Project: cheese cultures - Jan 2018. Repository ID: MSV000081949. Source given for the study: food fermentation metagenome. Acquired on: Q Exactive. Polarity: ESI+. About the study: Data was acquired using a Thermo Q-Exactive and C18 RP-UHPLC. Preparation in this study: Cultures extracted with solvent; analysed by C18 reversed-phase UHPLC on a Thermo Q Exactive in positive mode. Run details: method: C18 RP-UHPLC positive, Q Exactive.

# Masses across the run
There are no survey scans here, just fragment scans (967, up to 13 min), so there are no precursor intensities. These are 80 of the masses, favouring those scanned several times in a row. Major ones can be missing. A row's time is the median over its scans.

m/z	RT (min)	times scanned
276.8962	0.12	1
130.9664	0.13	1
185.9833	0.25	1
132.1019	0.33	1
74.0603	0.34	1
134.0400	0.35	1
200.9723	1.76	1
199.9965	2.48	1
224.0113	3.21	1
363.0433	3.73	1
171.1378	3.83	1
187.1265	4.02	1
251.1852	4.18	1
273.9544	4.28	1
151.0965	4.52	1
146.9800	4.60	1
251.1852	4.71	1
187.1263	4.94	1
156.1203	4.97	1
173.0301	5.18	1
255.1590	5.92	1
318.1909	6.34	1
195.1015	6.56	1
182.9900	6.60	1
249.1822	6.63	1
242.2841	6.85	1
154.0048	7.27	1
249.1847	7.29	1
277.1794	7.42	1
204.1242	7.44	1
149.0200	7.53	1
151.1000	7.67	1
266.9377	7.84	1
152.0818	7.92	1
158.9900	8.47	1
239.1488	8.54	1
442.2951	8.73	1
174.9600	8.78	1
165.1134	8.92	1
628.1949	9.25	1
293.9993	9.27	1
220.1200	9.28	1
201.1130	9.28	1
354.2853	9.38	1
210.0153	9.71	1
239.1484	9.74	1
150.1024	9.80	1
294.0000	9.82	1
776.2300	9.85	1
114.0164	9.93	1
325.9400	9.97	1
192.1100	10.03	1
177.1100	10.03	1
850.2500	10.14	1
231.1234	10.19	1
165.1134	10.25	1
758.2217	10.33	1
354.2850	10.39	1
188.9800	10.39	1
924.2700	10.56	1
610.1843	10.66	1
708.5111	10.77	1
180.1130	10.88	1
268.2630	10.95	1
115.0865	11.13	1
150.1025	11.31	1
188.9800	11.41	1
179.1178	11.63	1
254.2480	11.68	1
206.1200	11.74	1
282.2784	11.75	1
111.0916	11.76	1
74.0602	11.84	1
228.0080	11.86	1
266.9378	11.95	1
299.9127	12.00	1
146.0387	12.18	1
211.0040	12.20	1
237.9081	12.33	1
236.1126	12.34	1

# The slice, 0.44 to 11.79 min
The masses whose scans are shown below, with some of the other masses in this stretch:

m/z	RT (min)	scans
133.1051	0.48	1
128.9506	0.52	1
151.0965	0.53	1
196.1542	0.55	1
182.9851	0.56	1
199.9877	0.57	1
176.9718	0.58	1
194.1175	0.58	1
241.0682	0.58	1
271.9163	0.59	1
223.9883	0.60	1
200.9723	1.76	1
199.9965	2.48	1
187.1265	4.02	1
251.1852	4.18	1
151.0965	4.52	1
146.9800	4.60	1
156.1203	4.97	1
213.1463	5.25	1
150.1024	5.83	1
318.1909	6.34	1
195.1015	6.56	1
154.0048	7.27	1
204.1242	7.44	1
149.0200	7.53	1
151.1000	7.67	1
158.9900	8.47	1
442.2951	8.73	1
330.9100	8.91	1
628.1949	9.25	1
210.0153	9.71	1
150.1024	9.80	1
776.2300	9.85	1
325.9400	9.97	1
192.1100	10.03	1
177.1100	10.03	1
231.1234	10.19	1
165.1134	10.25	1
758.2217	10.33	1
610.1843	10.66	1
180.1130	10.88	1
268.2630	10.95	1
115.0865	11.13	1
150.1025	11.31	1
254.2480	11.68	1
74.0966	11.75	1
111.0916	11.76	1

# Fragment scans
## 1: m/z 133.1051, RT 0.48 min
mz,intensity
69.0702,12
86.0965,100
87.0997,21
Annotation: [M+H]+ of C6H13NO2; a weak lead is Isoleucine, CCC(C)C(N)C(=O)O or something close to it. Class: Carboxylic acids and derivatives. What was isolated is the M+1 isotope of that ion.

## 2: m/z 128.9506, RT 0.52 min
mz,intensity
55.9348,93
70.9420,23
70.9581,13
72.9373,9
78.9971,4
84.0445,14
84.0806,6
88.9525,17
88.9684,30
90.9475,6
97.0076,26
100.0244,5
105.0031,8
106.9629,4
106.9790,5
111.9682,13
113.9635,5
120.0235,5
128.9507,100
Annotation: Reads as inorganic or metal-containing ion.

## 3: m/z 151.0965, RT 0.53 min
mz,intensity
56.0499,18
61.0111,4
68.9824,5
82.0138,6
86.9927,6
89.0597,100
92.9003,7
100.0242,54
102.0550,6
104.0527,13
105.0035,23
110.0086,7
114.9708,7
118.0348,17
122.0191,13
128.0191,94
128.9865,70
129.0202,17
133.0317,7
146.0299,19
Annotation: [M+H]+ of C6H14O4; best candidate, uncertain: Triethylene glycol, OCCOCCOCCO. Some main peaks are unassigned, so the spectrum may be mixed.

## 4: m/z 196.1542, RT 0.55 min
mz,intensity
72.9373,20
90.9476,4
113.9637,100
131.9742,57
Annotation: Reads as inorganic or metal-containing ion.

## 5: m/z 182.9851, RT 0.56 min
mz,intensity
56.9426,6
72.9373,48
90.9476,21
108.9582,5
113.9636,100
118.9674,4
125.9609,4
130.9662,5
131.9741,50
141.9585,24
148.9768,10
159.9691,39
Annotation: Reads as inorganic or metal-containing ion.

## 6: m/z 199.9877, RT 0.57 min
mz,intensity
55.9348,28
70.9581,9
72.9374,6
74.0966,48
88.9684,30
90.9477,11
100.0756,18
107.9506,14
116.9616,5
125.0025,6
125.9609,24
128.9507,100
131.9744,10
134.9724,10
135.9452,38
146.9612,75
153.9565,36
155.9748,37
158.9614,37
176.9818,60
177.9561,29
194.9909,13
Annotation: Reads as inorganic or metal-containing ion.

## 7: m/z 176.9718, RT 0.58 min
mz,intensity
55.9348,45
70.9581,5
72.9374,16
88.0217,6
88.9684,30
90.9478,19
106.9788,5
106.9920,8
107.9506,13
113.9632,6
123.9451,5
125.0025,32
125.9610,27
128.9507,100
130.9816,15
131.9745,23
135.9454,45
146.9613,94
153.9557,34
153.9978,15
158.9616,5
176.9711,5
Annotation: Reads as inorganic or metal-containing ion.

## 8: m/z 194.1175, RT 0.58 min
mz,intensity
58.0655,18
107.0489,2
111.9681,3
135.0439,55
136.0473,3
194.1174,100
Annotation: Ion C11H16NO2+, likely [M]+ of C11H16NO2; structure open.
Ranked candidates for C11H16NO2 [M]+: (4-carboxyphenyl)methyl-trimethylazanium, C[N+](C)(C)Cc1ccc(C(=O)O)cc1, p=57%; (3-carboxyphenyl)methyl-trimethylazanium, C[N+](C)(C)Cc1cccc(C(=O)O)c1, p=6%; something else, p=37%
Assigned peaks: 58.0655 = C3H8N+; 107.0489 = C7H7O+ (loss of C4H9NO); 135.0439 = C8H7O2+ (loss of C3H9N); 194.1174 = precursor

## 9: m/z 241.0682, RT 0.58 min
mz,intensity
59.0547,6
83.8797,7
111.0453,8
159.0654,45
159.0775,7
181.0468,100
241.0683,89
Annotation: [M+Na]+ of C9H14O6; best candidate, uncertain: triacetin, CC(=O)OCC(COC(C)=O)OC(C)=O.
Ranked candidates for C9H14O6 [M+Na]+: triacetin, CC(=O)OCC(COC(C)=O)OC(C)=O, p=65%; dimethyl 3-acetyloxypentanedioate, COC(=O)CC(CC(=O)OC)OC(C)=O, p=4%; something else, p=31%
Assigned peaks: 159.0654 = C7H11O4+ (loss of C2H3NaO2); 181.0468 = C7H10NaO4+ (loss of C2H4O2); 241.0683 = precursor

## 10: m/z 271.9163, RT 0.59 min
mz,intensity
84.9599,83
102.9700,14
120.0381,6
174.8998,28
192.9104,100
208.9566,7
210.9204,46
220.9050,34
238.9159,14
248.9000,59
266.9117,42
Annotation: Reads as inorganic or metal-containing ion.

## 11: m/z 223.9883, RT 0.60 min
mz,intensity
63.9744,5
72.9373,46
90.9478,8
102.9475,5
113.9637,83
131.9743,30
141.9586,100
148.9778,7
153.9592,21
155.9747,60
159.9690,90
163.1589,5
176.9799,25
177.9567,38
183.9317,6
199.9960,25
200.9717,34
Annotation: Reads as inorganic or metal-containing ion.

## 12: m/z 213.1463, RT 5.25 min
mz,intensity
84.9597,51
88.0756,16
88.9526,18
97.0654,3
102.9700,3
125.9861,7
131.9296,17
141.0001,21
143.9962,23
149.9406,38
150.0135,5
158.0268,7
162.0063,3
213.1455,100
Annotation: Unknown.

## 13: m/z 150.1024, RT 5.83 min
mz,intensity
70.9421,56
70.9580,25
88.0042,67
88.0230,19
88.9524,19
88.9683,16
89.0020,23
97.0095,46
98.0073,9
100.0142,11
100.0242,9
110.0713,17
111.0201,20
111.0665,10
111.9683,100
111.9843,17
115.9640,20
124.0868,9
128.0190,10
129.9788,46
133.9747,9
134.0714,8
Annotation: Ion formula probably C8H12N3+. This spectrum alone may not be enough to confirm it. Some main peaks are unassigned, so the spectrum may be mixed.

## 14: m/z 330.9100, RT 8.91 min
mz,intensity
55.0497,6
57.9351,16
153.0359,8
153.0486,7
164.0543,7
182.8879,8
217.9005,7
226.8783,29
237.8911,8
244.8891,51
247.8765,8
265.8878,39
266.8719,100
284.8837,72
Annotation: Reads as inorganic or metal-containing ion.

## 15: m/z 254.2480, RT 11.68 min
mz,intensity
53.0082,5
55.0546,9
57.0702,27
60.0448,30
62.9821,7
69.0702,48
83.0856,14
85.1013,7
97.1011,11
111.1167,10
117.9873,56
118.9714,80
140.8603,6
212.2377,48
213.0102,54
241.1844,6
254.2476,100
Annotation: The ion is C16H32NO+.
Ranked candidates: N-(3-hydroxytetradecan-2-yl)acetamide, CCCCCCCCCCCC(O)C(C)NC(C)=O as [M+H-H2O]+, p=24%; N-[(Z)-tetradec-9-enyl]acetamide, CCCCC=CCCCCCCCCNC(C)=O as [M+H]+, p=15%; something else, p=61%
Assigned peaks: 55.0546 = C4H7+; 57.0702 = C4H9+; 60.0448 = C2H6NO+; 69.0702 = C5H9+; 83.0856 = C6H11+; 85.1013 = C6H13+; 97.1011 = C7H13+; 111.1167 = C8H15+; 212.2377 = C14H30N+ (loss of C2H2O); 254.2476 = precursor

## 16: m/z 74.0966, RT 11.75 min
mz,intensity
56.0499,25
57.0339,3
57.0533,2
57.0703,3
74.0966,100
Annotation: Ion formula probably C4H12N+. A better scan would help confirm this.

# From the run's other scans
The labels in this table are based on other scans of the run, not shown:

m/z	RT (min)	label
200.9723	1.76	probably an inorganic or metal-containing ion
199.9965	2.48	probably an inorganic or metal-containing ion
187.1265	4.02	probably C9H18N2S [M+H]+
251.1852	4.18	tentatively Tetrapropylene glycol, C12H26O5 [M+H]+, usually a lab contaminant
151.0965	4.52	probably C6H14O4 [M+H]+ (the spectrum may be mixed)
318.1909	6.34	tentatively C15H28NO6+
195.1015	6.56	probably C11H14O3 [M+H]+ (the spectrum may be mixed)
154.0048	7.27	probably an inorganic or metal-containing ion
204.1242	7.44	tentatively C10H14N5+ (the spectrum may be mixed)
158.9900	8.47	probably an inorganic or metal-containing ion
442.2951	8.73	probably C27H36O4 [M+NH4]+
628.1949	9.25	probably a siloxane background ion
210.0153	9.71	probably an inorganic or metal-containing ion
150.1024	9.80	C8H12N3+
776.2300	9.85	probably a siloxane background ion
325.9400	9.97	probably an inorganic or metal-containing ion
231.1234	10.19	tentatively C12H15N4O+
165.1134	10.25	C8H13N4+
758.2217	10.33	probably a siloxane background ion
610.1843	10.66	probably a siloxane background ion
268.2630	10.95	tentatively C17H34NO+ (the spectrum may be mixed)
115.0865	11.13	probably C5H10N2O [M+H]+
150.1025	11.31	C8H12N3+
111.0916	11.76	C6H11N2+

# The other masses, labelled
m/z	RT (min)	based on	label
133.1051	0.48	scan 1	perhaps an isotope peak of C6H14NO2+
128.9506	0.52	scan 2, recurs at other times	probably an inorganic or metal-containing ion (perhaps background, or a peak's tail)
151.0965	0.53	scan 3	tentatively Triethylene glycol, C6H14O4 [M+H]+ (the spectrum may be mixed), usually a lab contaminant
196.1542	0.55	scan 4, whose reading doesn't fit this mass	no label
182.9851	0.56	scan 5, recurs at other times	probably an inorganic or metal-containing ion (perhaps background, or a peak's tail)
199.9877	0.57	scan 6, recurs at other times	probably an inorganic or metal-containing ion (perhaps background, or a peak's tail)
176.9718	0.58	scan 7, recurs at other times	probably an inorganic or metal-containing ion (perhaps background, or a peak's tail)
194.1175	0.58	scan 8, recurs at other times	probably C11H16NO2 [M]+ (perhaps background, or a peak's tail)
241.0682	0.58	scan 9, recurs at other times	tentatively triacetin, C9H14O6 [M+Na]+ (perhaps background, or a peak's tail)
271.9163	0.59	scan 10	probably an inorganic or metal-containing ion
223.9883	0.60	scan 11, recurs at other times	probably an inorganic or metal-containing ion (perhaps background, or a peak's tail)
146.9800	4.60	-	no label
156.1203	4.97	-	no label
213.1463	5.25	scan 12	no label
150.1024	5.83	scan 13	tentatively C8H12N3+ (the spectrum may be mixed)
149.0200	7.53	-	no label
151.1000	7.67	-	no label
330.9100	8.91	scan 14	probably an inorganic or metal-containing ion
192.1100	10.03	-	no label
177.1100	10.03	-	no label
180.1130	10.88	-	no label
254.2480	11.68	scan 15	C16H32NO+
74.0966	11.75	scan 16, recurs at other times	tentatively C4H12N+ (perhaps background, or a peak's tail)